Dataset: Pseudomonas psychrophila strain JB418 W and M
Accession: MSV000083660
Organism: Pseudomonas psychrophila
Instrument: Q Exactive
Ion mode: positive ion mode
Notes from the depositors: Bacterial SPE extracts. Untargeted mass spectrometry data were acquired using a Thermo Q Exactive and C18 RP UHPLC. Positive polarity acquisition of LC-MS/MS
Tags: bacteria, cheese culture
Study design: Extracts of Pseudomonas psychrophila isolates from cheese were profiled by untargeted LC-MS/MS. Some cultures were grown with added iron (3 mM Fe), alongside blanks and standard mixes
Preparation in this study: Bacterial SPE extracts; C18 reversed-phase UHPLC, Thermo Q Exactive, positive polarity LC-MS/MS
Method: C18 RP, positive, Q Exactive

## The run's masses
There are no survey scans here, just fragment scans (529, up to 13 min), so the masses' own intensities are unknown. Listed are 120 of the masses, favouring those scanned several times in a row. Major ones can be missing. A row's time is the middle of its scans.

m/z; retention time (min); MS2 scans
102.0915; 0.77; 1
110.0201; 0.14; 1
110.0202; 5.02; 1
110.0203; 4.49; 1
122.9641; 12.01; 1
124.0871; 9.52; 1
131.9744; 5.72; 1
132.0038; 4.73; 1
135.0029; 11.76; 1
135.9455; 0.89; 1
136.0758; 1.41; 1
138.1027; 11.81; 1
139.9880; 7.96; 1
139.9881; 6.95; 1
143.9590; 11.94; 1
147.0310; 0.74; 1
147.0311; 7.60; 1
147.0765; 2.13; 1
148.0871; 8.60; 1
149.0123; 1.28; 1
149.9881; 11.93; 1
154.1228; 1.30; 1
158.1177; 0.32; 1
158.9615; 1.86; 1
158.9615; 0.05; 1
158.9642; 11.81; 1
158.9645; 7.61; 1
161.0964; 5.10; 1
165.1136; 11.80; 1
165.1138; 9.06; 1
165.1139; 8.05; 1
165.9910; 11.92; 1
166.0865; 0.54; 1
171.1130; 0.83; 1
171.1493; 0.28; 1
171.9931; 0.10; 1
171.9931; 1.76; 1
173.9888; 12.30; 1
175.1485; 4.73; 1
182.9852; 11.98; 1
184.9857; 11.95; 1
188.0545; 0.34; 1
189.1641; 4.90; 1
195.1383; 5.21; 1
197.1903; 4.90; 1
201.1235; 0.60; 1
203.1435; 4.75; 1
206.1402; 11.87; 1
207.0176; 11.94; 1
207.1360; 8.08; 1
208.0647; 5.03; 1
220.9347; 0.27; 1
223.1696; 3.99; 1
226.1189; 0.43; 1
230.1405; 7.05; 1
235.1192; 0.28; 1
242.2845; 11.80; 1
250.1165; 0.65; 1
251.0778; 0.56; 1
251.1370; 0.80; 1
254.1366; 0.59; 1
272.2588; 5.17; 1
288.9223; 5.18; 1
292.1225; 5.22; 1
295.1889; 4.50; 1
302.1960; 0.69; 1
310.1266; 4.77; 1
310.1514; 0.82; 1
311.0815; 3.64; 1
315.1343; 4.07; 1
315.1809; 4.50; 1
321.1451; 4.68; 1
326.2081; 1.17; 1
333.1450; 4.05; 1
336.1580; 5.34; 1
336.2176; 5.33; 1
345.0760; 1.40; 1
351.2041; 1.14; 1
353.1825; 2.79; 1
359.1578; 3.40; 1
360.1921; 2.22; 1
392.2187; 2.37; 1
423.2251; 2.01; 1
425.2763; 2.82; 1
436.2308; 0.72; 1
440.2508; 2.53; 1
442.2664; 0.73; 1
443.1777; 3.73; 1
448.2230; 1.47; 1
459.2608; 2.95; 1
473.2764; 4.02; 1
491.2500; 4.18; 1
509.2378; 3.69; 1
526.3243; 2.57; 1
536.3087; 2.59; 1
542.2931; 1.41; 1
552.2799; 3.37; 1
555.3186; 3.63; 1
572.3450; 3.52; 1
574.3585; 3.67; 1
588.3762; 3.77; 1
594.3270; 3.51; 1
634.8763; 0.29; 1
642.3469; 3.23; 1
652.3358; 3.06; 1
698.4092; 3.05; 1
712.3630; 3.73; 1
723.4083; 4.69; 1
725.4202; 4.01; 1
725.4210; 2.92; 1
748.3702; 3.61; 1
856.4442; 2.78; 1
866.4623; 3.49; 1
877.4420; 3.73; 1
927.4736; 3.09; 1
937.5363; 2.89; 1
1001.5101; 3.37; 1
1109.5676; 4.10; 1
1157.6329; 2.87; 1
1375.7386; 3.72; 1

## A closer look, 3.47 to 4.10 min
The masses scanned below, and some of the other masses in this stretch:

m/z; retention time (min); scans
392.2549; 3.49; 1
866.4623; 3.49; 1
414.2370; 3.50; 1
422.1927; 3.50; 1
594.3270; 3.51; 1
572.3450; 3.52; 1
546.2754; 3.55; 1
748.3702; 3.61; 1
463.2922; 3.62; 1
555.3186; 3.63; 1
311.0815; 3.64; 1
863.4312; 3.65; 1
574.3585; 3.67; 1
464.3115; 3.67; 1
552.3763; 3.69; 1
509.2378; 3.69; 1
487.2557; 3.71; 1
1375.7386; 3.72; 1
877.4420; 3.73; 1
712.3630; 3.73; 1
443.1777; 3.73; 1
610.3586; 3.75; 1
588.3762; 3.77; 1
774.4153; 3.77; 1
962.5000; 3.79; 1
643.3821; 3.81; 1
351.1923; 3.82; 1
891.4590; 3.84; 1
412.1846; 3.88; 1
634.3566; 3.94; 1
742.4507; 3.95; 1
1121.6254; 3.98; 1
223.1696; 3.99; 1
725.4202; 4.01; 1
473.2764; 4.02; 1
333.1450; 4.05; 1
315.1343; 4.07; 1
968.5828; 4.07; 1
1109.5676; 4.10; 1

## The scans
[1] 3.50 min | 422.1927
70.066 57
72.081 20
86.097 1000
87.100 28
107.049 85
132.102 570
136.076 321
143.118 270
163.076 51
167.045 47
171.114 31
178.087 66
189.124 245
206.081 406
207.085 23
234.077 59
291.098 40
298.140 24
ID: Likely formula C20H27N3O7 ([M+H]+, ion C20H28N3O7+). Class: Polypeptides.
Peak assignments:
70.066 = C4H8N+
86.097 = C5H12N+
107.049 = C7H7O+
132.102 = C6H14NO2+
136.076 = C8H10NO+
143.118 = C7H15N2O+
163.076 = C10H11O2+
167.045 = C7H7N2O3+
178.087 = C10H12NO2+
189.124 = C8H17N2O3+
206.081 = C11H12NO3+
234.077 = C12H12NO4+

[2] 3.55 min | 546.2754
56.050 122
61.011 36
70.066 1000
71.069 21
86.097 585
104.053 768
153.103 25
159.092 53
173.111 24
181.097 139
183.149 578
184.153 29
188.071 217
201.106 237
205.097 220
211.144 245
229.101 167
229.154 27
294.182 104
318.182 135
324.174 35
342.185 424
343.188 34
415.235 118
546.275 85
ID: Likely formula C27H39N5O5S ([M+H]+, ion C27H40N5O5S+).
Possible structures for C27H39N5O5S [M+H]+ (probability):
0.08 CSCCC(N)C(=O)N1CCCC1C(=O)NC(CC(C)C)C(=O)NC(Cc1c[nH]c2ccccc12)C(=O)O (in silico)
0.06 CCC(C)C(NC(=O)C1CCCN1C(=O)C(N)CCSC)C(=O)NC(Cc1c[nH]c2ccccc12)C(=O)O (in silico)
0.86 something else
Peak assignments:
56.050 = C3H6N+
70.066 = C4H8N+
86.097 = C5H12N+
104.053 = C4H10NS+
159.092 = C10H11N2+
181.097 = C9H13N2O2+
183.149 = C10H19N2O+
188.071 = C11H10NO2+
201.106 = C9H17N2OS+
205.097 = C11H13N2O2+
211.144 = C11H19N2O2+
294.182 = C15H24N3O3+
318.182 = C17H24N3O3+
415.235 = C22H31N4O4+
546.275 = C27H40N5O5S+ (precursor)

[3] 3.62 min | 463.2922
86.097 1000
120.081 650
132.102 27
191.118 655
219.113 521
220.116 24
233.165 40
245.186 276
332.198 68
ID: Likely formula C24H38N4O5 ([M+H]+, ion C24H39N4O5+). Class: Polypeptides.
Possible structures for C24H38N4O5 [M+H]+ (probability):
0.14 CC(C)CC(NC(=O)C(CC(C)C)NC(=O)C(Cc1ccccc1)NC(=O)C(C)N)C(=O)O (in silico)
0.04 CCC(C)C(NC(=O)C(CC(C)C)NC(=O)C(Cc1ccccc1)NC(=O)C(C)N)C(=O)O (in silico)
0.82 something else
Peak assignments:
86.097 = C5H12N+
120.081 = C8H10N+
191.118 = C11H15N2O+
219.113 = C12H15N2O2+
245.186 = C12H25N2O3+
332.198 = C18H26N3O3+

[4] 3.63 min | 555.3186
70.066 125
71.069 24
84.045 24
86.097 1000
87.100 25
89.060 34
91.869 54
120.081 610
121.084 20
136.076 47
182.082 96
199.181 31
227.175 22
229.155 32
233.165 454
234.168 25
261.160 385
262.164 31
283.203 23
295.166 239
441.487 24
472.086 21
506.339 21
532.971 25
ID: The ion is C30H43N4O6+. Class: Polypeptides.
Peak assignments:
70.066 = C4H8N+
86.097 = C5H12N+
120.081 = C8H10N+
136.076 = C8H10NO+
182.082 = C9H12NO3+
233.165 = C14H21N2O+
261.160 = C15H21N2O2+
295.166 = C15H23N2O4+

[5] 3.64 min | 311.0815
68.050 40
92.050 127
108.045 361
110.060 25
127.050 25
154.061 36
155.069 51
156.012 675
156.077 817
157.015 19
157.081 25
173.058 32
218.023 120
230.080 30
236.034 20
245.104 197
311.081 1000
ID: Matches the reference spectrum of Sulfadimethoxine. Formula C12H14N4O4S, ion [M+H]+, structure COc1cc(NS(=O)(=O)c2ccc(N)cc2)nc(OC)n1. Could also be Sulfadoxine (COc1ncnc(NS(=O)(=O)c2ccc(N)cc2)c1OC). (Benzenoids / Benzene and substituted derivatives).
Peak assignments:
92.050 = C6H6N+
108.045 = C6H6NO+
110.060 = C6H8NO+
127.050 = C5H7N2O2+
154.061 = C6H8N3O2+
156.012 = C6H6NO2S+
156.077 = C6H10N3O2+
218.023 = C6H8N3O4S+ loss of C6H7N
245.104 = C12H13N4O2+ loss of H2O2S
311.081 = C12H15N4O4S+ (precursor)

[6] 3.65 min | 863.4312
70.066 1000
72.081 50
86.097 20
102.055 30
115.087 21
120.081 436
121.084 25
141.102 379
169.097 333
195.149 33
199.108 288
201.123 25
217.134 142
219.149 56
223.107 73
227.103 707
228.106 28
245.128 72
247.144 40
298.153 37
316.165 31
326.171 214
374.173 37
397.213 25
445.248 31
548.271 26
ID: The ion is C43H59N8O11+.
Peak assignments:
70.066 = C4H8N+
72.081 = C4H10N+
120.081 = C8H10N+
141.102 = C7H13N2O+
169.097 = C8H13N2O2+
199.108 = C9H15N2O3+
217.134 = C13H17N2O+
219.149 = C13H19N2O+
223.107 = C11H15N2O3+
227.103 = C10H15N2O4+
245.128 = C14H17N2O2+
326.171 = C15H24N3O5+

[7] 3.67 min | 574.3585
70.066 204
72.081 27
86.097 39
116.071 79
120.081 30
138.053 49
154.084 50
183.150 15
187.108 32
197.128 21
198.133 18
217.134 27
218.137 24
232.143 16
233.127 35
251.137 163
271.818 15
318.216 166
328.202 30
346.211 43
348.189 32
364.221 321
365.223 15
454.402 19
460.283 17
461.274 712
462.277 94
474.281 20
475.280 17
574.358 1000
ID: Likely formula C28H49N5O6 ([M+Na]+, ion C28H49N5NaO6+).
Possible structures for C28H49N5O6 [M+Na]+ (probability):
0.14 CCC(C)C(N)C(=O)N1CCCC1C(=O)NC(C(=O)N1CCCC1C(=O)NC(C(=O)O)C(C)CC)C(C)CC (in silico)
0.07 CC(C)CC(N)C(=O)N1CCCC1C(=O)NC(CC(C)C)C(=O)N1CCCC1C(=O)NC(CC(C)C)C(=O)O
0.79 something else
Peak assignments:
70.066 = C4H8N+
86.097 = C5H12N+
116.071 = C5H10NO2+
120.081 = C8H10N+
138.053 = C5H9NNaO2+
154.084 = C6H13NNaO2+
187.108 = C8H15N2O3+
233.127 = C11H18N2NaO2+
251.137 = C11H20N2NaO3+
318.216 = C16H29N3NaO2+
328.202 = C19H26N3O2+
346.211 = C17H29N3NaO3+
348.189 = C16H27N3NaO4+
364.221 = C17H31N3NaO4+
461.274 = C22H38N4NaO5+
574.358 = C28H49N5NaO6+ (precursor)

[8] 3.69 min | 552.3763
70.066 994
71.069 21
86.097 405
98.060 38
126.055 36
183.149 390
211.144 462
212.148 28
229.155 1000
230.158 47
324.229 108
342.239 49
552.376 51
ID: Elutes with scan 7, and together they fit one molecule, C28H49N5O6, as [M+Na]+ there and [M+H]+ here. The ion is then C28H50N5O6+.
Possible structures for C28H49N5O6 [M+H]+ (probability):
0.22 CC(C)CC(N)C(=O)N1CCCC1C(=O)NC(CC(C)C)C(=O)N1CCCC1C(=O)NC(CC(C)C)C(=O)O
0.14 CCC(C)C(N)C(=O)N1CCCC1C(=O)NC(C(=O)N1CCCC1C(=O)NC(C(=O)O)C(C)CC)C(C)CC (in silico)
0.64 something else
Peak assignments:
70.066 = C4H8N+
86.097 = C5H12N+
183.149 = C10H19N2O+
211.144 = C11H19N2O2+
229.155 = C11H21N2O3+
324.229 = C17H30N3O3+
342.239 = C17H32N3O4+
552.376 = C28H50N5O6+ (precursor)

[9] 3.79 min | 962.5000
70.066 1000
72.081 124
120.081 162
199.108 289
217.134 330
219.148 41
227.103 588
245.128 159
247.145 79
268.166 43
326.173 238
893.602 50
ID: Likely formula C48H67N9O12 ([M+H]+, ion C48H68N9O12+).
Possible structures for C48H67N9O12 [M+H]+ (probability):
0.10 CC(NC(=O)C(N)C(C)C)C(=O)N1CCCC1C(=O)NC(Cc1ccccc1)C(=O)N1CCCC1C(=O)NC(CCC(=O)O)C(=O)NC(C(=O)NC(Cc1ccccc1)C(=O)NCC(=O)O)C(C)C (in silico)
0.90 something else
Peak assignments:
70.066 = C4H8N+
72.081 = C4H10N+
120.081 = C8H10N+
199.108 = C9H15N2O3+
217.134 = C13H17N2O+
227.103 = C10H15N2O4+
245.128 = C14H17N2O2+
268.166 = C13H22N3O3+
326.173 = C16H20N7O+

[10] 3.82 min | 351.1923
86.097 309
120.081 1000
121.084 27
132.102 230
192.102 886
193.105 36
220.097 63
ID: Likely formula C18H26N2O5 ([M+H]+, ion C18H27N2O5+).
Peak assignments:
86.097 = C5H12N+
120.081 = C8H10N+
132.102 = C6H14NO2+
192.102 = C11H14NO2+
220.097 = C12H14NO3+

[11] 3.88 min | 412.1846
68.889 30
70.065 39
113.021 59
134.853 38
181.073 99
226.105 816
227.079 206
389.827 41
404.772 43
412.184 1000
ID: Likely formula C20H27N3O5 ([M+Na]+, ion C20H27N3NaO5+). Class: Carboxylic acids and derivatives.
Possible structures for C20H27N3O5 [M+Na]+ (probability):
0.13 CC(C)CC(NC(=O)C(C)O)C(=O)NC(Cc1c[nH]c2ccccc12)C(=O)O (in silico)
0.05 CCC(C)C(NC(=O)C(C)O)C(=O)NC(Cc1c[nH]c2ccccc12)C(=O)O (in silico)
0.82 something else
Peak assignments:
70.065 = C4H8N+
113.021 = C3H6NaO3+
181.073 = C10H10N2Na+
226.105 = C9H17NNaO4+
227.079 = C11H12N2NaO2+
412.184 = C20H27N3NaO5+ (precursor)

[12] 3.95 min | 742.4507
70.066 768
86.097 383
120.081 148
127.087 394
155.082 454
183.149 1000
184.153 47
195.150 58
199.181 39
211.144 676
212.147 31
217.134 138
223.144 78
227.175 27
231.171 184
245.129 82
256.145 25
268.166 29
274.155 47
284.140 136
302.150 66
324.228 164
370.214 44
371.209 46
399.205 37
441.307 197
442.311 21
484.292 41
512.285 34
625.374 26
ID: Likely formula C38H59N7O8 ([M+H]+, ion C38H60N7O8+).
Possible structures for C38H59N7O8 [M+H]+ (probability):
0.48 CCC(C)C(NC(=O)C(NC(=O)C1CCCN1C(=O)C(Cc1ccccc1)NC(=O)C1CCCN1C(=O)CN)C(C)CC)C(=O)NC(C(=O)O)C(C)C
0.12 CCC(C)C(NC(=O)C1CCCN1C(=O)C(Cc1ccccc1)NC(=O)C1CCCN1C(=O)CN)C(=O)NC(CC(C)C)C(=O)NC(C(=O)O)C(C)C
0.40 something else
Peak assignments:
70.066 = C4H8N+
86.097 = C5H12N+
120.081 = C8H10N+
127.087 = C6H11N2O+
155.082 = C7H11N2O2+
183.149 = C10H19N2O+
195.150 = C11H19N2O+
211.144 = C11H19N2O2+
217.134 = C13H17N2O+
223.144 = C12H19N2O2+
231.171 = C11H23N2O3+
245.129 = C14H17N2O2+
274.155 = C15H20N3O2+
284.140 = C16H18N3O2+
302.150 = C16H20N3O3+
324.228 = C17H30N3O3+
370.214 = C21H28N3O3+
441.307 = C22H41N4O5+

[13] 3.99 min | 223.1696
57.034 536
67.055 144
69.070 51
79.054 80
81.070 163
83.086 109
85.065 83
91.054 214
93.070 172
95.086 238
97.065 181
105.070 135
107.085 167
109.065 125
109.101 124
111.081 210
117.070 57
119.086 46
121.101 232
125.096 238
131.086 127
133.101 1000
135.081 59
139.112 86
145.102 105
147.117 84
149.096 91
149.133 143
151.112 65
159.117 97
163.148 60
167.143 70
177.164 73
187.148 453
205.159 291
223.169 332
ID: The ion is C14H23O2+.
Peak assignments:
57.034 = C3H5O+
67.055 = C5H7+
69.070 = C5H9+
79.054 = C6H7+
81.070 = C6H9+
83.086 = C6H11+
85.065 = C5H9O+
91.054 = C7H7+
93.070 = C7H9+
95.086 = C7H11+
97.065 = C6H9O+
105.070 = C8H9+
107.085 = C8H11+
109.065 = C7H9O+
109.101 = C8H13+
111.081 = C7H11O+
117.070 = C9H9+
119.086 = C9H11+
121.101 = C9H13+
125.096 = C8H13O+ loss of C6H10O
133.101 = C10H13+ loss of C4H10O2
135.081 = C9H11O+ loss of C5H12O
139.112 = C9H15O+ loss of C5H8O
145.102 = C11H13+
147.117 = C11H15+ loss of C3H8O2
149.096 = C10H13O+ loss of C4H10O
149.133 = C11H17+ loss of C3H6O2
151.112 = C10H15O+ loss of C4H8O
159.117 = C12H15+
163.148 = C12H19+ loss of C2H4O2
167.143 = C11H19O+ loss of C3H4O
177.164 = C13H21+ loss of CH2O2
187.148 = C14H19+ loss of 2 H2O
205.159 = C14H21O+ loss of H2O
223.169 = C14H23O2+ (precursor)

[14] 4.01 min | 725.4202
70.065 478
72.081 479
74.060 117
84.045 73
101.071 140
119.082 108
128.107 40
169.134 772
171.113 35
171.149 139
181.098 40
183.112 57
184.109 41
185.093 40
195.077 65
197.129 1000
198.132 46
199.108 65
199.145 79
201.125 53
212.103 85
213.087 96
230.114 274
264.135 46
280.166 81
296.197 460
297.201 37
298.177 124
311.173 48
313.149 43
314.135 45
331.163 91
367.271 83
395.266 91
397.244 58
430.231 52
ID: Likely formula C33H56N8O10 ([M+H]+, ion C33H57N8O10+).
Peak assignments:
70.065 = C4H8N+
72.081 = C4H10N+
74.060 = C3H8NO+
84.045 = C4H6NO+
101.071 = C4H9N2O+
119.082 = C4H11N2O2+
169.134 = C9H17N2O+
171.149 = C9H19N2O+
181.098 = C9H13N2O2+
183.112 = C9H15N2O2+
184.109 = C8H14N3O2+
185.093 = C8H13N2O3+
195.077 = C9H11N2O3+
197.129 = C10H17N2O2+
199.108 = C9H15N2O3+
199.145 = C10H19N2O2+
212.103 = C9H14N3O3+
213.087 = C9H13N2O4+
230.114 = C9H16N3O4+
264.135 = C13H18N3O3+
280.166 = C14H22N3O3+
296.197 = C15H26N3O3+
298.177 = C14H24N3O4+
311.173 = C15H19N8+
313.149 = C12H25O9+
367.271 = C19H35N4O3+
430.231 = C18H32N5O7+

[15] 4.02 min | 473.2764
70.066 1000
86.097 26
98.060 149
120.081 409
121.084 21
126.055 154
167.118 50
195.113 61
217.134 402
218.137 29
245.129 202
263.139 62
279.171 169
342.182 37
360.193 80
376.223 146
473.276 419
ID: Likely formula C25H36N4O5 ([M+H]+, ion C25H37N4O5+). Class: Polypeptides.
Possible structures for C25H36N4O5 [M+H]+ (probability):
0.16 CC(C)CC(NC(=O)C(Cc1ccccc1)NC(=O)C1CCCN1C(=O)C1CCCN1)C(=O)O (in silico)
0.07 CCC(C)C(NC(=O)C(Cc1ccccc1)NC(=O)C1CCCN1C(=O)C1CCCN1)C(=O)O (in silico)
0.77 something else
Peak assignments:
70.066 = C4H8N+
98.060 = C5H8NO+
120.081 = C8H10N+
126.055 = C6H8NO2+
167.118 = C9H15N2O+
195.113 = C10H15N2O2+
217.134 = C13H17N2O+
245.129 = C14H17N2O2+
263.139 = C14H19N2O3+
279.171 = C15H23N2O3+
360.193 = C19H26N3O4+
376.223 = C20H30N3O4+ loss of C5H7NO
473.276 = C25H37N4O5+ (precursor)

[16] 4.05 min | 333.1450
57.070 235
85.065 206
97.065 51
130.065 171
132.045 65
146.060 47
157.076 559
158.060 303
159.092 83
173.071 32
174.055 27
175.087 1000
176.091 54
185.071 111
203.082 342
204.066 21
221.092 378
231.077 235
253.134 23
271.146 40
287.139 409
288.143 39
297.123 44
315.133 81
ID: Likely formula C17H20N2O5 ([M+H]+, ion C17H21N2O5+).
Peak assignments:
57.070 = C4H9+
85.065 = C5H9O+
97.065 = C6H9O+
130.065 = C9H8N+
132.045 = C8H6NO+
146.060 = C9H8NO+
157.076 = C10H9N2+
158.060 = C10H8NO+
159.092 = C10H11N2+
175.087 = C10H11N2O+
185.071 = C11H9N2O+
203.082 = C11H11N2O2+
221.092 = C11H13N2O3+
231.077 = C12H11N2O3+
287.139 = C16H19N2O3+ loss of CH2O2
297.123 = C17H17N2O3+ loss of 2 H2O
315.133 = C17H19N2O4+ loss of H2O

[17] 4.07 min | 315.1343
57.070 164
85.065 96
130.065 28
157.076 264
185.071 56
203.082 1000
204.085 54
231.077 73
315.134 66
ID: Appears at about the same time as scan 16, and together they fit one molecule, C17H20N2O5, as [M+H]+ there and [M+H-H2O]+ here. The ion is then C17H19N2O4+.
Peak assignments:
57.070 = C4H9+
85.065 = C5H9O+
157.076 = C10H9N2+
185.071 = C11H9N2O+
203.082 = C11H11N2O2+
231.077 = C12H11N2O3+ loss of C5H8O
315.134 = C17H19N2O4+ (precursor)

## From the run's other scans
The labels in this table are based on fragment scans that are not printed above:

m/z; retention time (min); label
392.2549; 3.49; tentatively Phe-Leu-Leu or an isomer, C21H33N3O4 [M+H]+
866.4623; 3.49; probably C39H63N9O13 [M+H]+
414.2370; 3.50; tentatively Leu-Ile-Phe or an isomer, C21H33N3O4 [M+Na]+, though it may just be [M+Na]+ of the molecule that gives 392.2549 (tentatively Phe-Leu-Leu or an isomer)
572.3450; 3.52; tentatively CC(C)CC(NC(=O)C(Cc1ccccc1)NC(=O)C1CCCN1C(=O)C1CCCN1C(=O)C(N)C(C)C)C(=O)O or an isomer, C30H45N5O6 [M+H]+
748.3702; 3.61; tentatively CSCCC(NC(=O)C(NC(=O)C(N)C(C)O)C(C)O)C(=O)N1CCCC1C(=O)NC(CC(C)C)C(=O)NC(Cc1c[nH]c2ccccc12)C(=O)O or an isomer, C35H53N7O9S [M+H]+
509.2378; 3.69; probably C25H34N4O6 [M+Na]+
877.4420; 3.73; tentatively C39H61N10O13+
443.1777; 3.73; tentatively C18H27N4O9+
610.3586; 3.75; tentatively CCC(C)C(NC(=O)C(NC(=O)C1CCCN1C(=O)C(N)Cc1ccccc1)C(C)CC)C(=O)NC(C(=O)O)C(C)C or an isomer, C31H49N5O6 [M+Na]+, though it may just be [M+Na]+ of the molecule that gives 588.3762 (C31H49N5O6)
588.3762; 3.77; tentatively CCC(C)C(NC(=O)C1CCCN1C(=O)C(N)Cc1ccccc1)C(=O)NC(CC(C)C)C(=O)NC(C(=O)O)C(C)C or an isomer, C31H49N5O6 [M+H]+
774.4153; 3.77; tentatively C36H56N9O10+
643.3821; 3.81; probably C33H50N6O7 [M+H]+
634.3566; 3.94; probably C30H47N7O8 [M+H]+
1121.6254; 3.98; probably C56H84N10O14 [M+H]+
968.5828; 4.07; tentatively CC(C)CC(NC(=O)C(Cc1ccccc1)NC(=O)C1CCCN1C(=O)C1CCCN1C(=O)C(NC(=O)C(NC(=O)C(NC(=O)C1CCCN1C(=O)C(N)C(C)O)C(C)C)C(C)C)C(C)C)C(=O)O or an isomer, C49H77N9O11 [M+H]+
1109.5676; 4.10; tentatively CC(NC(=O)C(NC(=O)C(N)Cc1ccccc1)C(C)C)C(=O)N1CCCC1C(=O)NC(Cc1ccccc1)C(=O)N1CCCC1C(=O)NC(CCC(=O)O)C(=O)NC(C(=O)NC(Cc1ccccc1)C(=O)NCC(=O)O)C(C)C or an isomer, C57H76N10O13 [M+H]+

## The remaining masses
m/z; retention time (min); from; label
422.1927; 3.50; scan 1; probably C20H27N3O7 [M+H]+
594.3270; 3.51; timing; probably [M+Na]+ of the molecule that gives 572.3450 (C30H45N5O6)
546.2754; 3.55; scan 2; probably C27H39N5O5S [M+H]+
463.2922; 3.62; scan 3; probably C24H38N4O5 [M+H]+
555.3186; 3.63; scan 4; C30H43N4O6+
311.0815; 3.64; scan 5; putatively Sulfadimethoxine or an isomer, C12H14N4O4S [M+H]+, often an added standard
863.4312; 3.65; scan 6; C43H59N8O11+
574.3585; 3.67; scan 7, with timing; probably [M+Na]+ of the molecule that gives 552.3763 (C28H49N5O6)
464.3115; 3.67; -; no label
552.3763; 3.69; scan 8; probably C28H49N5O6 [M+H]+
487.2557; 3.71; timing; probably [M+H]+ of the molecule that gives 509.2378 (C25H34N4O6)
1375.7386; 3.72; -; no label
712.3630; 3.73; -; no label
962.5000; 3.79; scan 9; probably C48H67N9O12 [M+H]+
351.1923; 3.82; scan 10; probably C18H26N2O5 [M+H]+
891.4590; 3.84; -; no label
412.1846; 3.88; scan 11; probably C20H27N3O5 [M+Na]+
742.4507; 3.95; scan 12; probably C38H59N7O8 [M+H]+
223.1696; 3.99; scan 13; C14H23O2+
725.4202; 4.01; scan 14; probably C33H56N8O10 [M+H]+
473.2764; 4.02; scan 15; probably C25H36N4O5 [M+H]+
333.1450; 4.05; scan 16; probably C17H20N2O5 [M+H]+
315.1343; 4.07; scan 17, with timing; probably [M+H-H2O]+ of the molecule that gives 333.1450 (C17H20N2O5)

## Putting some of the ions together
- At 3.52 min, 2 masses probably come from one molecule, tentatively CC(C)CC(NC(=O)C(Cc1ccccc1)NC(=O)C1CCCN1C(=O)C1CCCN1C(=O)C(N)C(C)C)C(=O)O or an isomer (C30H45N5O6): 572.3450 [M+H]+ and 594.3270 [M+Na]+.
- At 3.69 min, 2 masses probably come from one molecule, C28H49N5O6: 552.3763 [M+H]+ and 574.3585 [M+Na]+.
- At 3.69 min, 2 masses probably come from one molecule, C25H34N4O6: 509.2378 [M+Na]+ and 487.2557 [M+H]+.
- At 4.05 min, 2 masses probably come from one molecule, C17H20N2O5: 333.1450 [M+H]+ and 315.1343 [M+H-H2O]+.